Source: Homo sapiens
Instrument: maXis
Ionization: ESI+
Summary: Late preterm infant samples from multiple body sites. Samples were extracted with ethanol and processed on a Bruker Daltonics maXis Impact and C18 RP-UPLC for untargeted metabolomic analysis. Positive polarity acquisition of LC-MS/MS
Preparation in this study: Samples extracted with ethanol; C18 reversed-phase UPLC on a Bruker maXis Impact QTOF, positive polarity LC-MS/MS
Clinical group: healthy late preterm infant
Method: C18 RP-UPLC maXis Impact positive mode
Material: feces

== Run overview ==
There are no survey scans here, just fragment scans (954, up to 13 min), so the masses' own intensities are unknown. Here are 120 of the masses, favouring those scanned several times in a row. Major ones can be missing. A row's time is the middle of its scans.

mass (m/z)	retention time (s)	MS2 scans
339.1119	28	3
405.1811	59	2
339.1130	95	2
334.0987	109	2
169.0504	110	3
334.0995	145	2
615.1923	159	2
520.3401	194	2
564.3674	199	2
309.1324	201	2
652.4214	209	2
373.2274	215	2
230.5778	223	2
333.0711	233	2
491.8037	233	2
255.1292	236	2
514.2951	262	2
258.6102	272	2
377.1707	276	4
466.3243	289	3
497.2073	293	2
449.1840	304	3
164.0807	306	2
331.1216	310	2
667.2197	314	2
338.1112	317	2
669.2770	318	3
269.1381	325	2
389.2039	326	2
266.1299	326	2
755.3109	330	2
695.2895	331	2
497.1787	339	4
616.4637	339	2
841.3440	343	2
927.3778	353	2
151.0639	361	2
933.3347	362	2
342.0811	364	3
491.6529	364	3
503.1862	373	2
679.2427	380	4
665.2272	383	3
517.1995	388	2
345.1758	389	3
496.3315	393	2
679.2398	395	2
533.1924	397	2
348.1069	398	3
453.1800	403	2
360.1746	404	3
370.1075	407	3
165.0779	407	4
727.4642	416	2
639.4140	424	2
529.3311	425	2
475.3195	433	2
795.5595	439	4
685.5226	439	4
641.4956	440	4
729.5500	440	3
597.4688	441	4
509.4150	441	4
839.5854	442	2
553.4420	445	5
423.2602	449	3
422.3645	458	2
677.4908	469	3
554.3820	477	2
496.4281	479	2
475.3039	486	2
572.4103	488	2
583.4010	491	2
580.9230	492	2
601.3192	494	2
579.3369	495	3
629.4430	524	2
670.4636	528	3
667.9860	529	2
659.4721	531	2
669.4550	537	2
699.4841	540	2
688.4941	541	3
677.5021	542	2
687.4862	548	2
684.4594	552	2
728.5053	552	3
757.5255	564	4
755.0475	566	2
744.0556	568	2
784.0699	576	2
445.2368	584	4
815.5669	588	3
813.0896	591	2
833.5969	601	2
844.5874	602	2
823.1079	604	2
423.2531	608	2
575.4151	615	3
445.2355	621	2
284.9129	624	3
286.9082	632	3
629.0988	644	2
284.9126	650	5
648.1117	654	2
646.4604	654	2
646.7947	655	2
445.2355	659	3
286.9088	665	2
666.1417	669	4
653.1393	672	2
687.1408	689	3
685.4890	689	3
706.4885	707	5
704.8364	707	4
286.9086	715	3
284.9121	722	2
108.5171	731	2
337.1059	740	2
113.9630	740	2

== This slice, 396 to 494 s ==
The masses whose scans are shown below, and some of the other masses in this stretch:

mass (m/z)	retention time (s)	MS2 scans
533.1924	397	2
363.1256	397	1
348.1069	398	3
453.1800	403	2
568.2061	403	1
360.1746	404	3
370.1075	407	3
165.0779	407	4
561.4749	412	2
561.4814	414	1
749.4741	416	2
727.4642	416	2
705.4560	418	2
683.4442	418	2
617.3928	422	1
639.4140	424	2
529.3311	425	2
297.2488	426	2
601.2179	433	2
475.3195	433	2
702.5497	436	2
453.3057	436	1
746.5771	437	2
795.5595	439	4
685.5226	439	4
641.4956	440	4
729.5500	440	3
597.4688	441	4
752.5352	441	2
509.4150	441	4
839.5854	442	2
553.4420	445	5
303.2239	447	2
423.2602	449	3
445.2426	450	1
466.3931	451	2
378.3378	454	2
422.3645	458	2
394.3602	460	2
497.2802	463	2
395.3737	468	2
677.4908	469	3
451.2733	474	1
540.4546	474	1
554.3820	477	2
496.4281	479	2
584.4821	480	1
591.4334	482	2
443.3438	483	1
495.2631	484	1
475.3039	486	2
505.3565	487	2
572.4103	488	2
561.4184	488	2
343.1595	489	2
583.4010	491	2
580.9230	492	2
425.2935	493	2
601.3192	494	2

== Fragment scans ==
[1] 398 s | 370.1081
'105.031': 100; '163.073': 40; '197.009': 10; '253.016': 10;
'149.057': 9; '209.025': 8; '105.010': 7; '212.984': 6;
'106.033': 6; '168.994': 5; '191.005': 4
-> Formula candidates: C15H20N3O6S+ 0.29. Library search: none.

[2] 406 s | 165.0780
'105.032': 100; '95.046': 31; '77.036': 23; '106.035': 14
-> Formula candidates: C7H9N4O+ 0.15. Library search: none.

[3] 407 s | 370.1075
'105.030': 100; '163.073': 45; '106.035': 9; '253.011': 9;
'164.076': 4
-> Formula candidates: C16H18F2N3O3S+ 0.87. Top candidate: [M+H]+ of C16H17F2N3O3S. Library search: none.

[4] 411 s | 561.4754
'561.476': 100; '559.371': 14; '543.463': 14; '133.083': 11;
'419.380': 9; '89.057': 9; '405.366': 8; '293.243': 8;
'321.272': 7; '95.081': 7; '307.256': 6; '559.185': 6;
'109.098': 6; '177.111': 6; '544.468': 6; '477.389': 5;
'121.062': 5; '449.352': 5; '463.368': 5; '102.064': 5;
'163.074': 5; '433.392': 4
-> Precursor loses H2O to 543.463. Formula: undetermined. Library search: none.

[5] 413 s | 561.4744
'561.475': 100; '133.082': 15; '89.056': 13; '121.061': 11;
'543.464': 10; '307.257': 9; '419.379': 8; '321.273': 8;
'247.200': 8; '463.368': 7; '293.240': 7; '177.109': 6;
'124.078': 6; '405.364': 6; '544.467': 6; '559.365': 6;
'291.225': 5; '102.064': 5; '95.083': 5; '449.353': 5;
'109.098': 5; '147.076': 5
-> Precursor loses H2O to 543.464. Formula: undetermined. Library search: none.

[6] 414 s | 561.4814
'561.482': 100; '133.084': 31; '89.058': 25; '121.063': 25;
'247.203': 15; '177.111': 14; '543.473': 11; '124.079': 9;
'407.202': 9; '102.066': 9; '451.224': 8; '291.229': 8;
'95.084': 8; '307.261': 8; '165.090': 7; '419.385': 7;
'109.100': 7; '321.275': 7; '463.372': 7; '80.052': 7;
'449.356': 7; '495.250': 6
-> Best ion formula, uncertain: C36H65O4+. This scan alone may not settle the call.

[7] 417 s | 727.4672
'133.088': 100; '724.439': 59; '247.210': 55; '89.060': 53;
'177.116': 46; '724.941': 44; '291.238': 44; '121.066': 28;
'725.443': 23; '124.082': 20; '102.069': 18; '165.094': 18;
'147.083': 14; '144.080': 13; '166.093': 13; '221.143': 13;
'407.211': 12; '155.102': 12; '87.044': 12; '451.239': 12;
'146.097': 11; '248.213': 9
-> Best ion formula, uncertain: C37H68NaO12+. This ion alone may not settle the call.

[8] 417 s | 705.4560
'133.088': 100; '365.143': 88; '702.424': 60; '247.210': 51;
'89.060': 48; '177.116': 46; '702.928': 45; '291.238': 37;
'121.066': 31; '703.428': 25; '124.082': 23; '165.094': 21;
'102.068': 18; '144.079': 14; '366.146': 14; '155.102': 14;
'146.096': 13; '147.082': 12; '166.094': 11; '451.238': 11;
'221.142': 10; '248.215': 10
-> Fragments with one fitting formula: 89.060 C4H9O2+. Often a marker: 89.060 (polyethylene glycol unit); isomers are possible. Formula: undetermined. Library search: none.

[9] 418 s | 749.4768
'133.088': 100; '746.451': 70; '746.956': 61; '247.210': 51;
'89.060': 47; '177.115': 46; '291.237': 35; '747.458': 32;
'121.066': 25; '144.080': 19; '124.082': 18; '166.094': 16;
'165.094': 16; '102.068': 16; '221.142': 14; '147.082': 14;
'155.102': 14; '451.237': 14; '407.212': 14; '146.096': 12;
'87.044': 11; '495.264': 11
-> Fragments with one fitting formula: 89.060 C4H9O2+, 87.044 C4H7O2+. Often a marker: 89.060 (polyethylene glycol unit); isomers are possible. Formula: undetermined. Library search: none.

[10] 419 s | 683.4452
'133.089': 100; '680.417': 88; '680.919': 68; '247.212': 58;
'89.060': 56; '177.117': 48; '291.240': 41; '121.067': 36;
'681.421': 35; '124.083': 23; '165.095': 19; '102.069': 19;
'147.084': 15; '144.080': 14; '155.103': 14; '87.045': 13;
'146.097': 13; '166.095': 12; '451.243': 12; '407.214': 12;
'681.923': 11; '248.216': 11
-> Fragments with one fitting formula: 89.060 C4H9O2+, 87.045 C4H7O2+. Often a marker: 89.060 (polyethylene glycol unit); isomers are possible. Formula: undetermined. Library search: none.

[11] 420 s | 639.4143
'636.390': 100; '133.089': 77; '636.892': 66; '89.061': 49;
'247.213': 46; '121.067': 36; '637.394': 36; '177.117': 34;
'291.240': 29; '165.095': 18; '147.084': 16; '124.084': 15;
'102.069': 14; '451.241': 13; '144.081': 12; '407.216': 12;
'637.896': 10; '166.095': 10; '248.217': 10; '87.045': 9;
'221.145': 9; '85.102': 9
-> Best ion formula, uncertain: C33H60NaO10+. This scan alone may not settle the call.

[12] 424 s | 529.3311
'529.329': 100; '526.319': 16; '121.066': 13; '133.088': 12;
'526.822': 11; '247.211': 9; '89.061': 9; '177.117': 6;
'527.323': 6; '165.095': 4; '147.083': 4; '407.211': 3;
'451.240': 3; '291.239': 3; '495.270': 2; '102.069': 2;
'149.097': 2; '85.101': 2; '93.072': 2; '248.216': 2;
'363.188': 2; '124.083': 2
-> Best ion formula, uncertain: C26H51NaO7P+. This ion alone may not settle the call.

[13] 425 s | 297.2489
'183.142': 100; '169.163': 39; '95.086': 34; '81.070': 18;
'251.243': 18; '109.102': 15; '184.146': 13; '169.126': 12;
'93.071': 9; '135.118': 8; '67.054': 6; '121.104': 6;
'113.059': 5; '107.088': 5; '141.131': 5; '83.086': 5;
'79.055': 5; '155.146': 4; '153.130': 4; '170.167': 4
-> Precursor loses CH2O2 to 251.243. Fragments with one fitting formula: 95.086 C7H11+, 93.071 C7H9+. Formula: undetermined. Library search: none.

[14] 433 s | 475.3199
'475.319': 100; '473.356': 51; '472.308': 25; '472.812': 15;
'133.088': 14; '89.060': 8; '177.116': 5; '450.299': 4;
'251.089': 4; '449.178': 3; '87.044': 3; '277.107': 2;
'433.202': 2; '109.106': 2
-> Best ion formula, uncertain: C27H43N2O5+. The call may need more than this one scan.

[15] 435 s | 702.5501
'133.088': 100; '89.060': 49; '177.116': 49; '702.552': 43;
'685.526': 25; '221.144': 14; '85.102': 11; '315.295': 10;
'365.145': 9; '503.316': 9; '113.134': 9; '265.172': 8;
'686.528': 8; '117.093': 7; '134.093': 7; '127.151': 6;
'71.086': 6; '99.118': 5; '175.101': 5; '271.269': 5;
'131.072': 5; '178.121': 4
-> Precursor loses NH3 to 685.526. Fragments with one fitting formula: 117.093 C6H13O2+, 113.134 C8H17+, 89.060 C4H9O2+, 85.102 C6H13+, 71.086 C5H11+. Often a marker: 89.060 (polyethylene glycol unit); isomers are possible. Formula: undetermined. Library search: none.

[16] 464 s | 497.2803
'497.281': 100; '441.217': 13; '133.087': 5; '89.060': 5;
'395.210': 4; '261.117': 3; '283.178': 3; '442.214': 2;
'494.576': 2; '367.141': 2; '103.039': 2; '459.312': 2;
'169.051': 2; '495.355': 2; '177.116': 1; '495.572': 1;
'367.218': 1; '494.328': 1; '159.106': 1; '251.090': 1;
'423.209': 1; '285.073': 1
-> Precursor loses C4H8 to 441.217. Fragments with one fitting formula: 103.039 C4H7O3+, 89.060 C4H9O2+. Often a marker: 89.060 (polyethylene glycol unit); isomers are possible. Formula: undetermined. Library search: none.

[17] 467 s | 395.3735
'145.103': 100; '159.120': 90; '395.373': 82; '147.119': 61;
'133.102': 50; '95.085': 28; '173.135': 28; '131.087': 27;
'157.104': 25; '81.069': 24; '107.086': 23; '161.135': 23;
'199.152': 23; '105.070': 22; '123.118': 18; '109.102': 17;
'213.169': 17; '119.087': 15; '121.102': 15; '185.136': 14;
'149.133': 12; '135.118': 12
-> Fragments with one fitting formula: 149.133 C11H17+, 135.118 C10H15+, 123.118 C9H15+, 109.102 C8H13+, 107.086 C8H11+. Formula: undetermined. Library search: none.

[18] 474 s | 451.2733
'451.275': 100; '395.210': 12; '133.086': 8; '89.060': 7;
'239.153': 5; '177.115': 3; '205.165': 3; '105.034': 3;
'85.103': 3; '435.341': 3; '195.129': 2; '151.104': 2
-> Precursor loses C4H8 to 395.210. Fragments with one fitting formula: 89.060 C4H9O2+, 85.103 C6H13+. Often a marker: 89.060 (polyethylene glycol unit); isomers are possible. Formula: undetermined. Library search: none.

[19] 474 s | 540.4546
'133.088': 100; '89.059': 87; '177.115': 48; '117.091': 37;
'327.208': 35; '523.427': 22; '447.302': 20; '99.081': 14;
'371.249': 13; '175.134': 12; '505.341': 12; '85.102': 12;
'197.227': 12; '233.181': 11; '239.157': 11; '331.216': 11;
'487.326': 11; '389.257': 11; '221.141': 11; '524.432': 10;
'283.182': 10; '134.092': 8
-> Best ion formula, uncertain: C28H62NO8+. This scan alone may not settle the call. Confidence 0.74.
Peaks:
- m/z 85.102 C6H13+
- m/z 99.081 C6H11O+
- m/z 117.091 C6H13O2+
- m/z 175.134 C9H19O3+
- m/z 197.227 C14H29+
- m/z 523.427 C28H59O8+ (loss of NH3)

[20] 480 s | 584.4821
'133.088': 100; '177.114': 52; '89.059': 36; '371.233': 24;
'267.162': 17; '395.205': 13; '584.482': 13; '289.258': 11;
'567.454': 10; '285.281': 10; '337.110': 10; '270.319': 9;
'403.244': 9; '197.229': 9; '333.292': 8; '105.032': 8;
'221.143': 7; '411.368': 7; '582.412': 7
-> Precursor loses NH3 to 567.454. Fragments with one fitting formula: 89.059 C4H9O2+. Often a marker: 89.059 (polyethylene glycol unit); isomers are possible. Formula: undetermined. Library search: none.

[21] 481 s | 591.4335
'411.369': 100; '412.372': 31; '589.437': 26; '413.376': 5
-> Best ion formula, uncertain: C35H59O7+. This scan alone may not settle the call.

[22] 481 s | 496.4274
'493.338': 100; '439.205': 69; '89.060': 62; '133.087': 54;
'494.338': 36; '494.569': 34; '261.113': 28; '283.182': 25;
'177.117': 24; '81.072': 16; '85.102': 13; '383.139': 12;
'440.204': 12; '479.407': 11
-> Best ion formula, uncertain: C26H58NO7+. This scan alone may not settle the call.

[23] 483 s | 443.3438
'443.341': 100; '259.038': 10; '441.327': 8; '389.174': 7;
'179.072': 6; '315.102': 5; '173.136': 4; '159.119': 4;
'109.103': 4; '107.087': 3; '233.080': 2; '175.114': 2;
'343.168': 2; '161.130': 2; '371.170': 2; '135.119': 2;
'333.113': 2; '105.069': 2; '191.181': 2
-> Fragments with one fitting formula: 109.103 C8H13+, 107.087 C8H11+. Formula: undetermined. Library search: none.

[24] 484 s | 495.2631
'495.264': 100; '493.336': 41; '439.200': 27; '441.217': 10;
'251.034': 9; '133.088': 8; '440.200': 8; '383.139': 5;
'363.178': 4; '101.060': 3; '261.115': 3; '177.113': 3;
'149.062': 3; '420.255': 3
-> Best ion formula, uncertain: C30H40O4P+. This scan alone may not settle the call.

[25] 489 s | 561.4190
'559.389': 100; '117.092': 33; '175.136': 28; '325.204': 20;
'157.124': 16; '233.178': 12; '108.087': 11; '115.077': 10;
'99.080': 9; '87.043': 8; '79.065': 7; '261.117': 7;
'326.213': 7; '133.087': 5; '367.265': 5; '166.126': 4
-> Fragments with one fitting formula: 157.124 C9H17O2+, 115.077 C6H11O2+, 87.043 C4H7O2+. Formula: undetermined. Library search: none.

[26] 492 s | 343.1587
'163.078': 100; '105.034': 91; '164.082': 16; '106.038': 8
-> Tentatively Di(propylene glycol) dibenzoate, CC(COCC(C)OC(=O)c1ccccc1)OC(=O)c1ccccc1 (C20H22O5, [M+H]+).

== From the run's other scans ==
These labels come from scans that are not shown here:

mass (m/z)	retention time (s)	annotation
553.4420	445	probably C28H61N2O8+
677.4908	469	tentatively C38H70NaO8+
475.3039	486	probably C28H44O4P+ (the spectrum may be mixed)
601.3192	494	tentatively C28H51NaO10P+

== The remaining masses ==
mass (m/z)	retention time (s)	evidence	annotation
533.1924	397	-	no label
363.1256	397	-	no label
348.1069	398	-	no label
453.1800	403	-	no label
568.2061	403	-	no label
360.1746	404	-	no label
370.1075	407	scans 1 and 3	no label
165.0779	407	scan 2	no label
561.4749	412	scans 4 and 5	no label
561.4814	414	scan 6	tentatively C36H65O4+
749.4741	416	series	probably a PEG-type polymer or detergent, one of a series 44.026 Da apart in neutral mass
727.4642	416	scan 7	tentatively C37H68NaO12+, in a PEG-type series, so probably a contaminant
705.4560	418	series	probably a PEG-type polymer or detergent, one of a series 44.026 Da apart in neutral mass
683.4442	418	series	probably a PEG-type polymer or detergent, one of a series 44.026 Da apart in neutral mass
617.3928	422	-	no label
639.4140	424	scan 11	tentatively C33H60NaO10+
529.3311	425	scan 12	tentatively C26H51NaO7P+
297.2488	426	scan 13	no label
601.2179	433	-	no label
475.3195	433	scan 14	tentatively C27H43N2O5+
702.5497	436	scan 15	no label
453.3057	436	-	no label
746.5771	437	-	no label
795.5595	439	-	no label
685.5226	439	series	probably a PEG-type polymer or detergent, one of a series 44.026 Da apart in neutral mass
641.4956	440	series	probably a PEG-type polymer or detergent, one of a series 44.026 Da apart in neutral mass
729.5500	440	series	probably a PEG-type polymer or detergent, one of a series 44.026 Da apart in neutral mass
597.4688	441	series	probably a PEG-type polymer or detergent, one of a series 44.026 Da apart in neutral mass
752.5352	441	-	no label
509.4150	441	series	probably a PEG-type polymer or detergent, one of a series 44.026 Da apart in neutral mass
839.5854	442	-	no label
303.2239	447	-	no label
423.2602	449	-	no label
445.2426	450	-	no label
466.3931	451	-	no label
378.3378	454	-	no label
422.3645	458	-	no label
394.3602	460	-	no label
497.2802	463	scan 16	no label
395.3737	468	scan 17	no label
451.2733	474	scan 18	no label
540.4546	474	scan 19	tentatively C28H62NO8+
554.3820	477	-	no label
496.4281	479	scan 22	tentatively C26H58NO7+
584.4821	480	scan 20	no label
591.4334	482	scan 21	tentatively C35H59O7+
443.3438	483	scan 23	no label
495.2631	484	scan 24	tentatively C30H40O4P+
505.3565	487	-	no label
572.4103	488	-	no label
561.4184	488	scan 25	no label
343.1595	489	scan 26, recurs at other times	tentatively Di(propylene glycol) dibenzoate, C20H22O5 [M+H]+, usually a lab contaminant (perhaps background, or a peak's tail)
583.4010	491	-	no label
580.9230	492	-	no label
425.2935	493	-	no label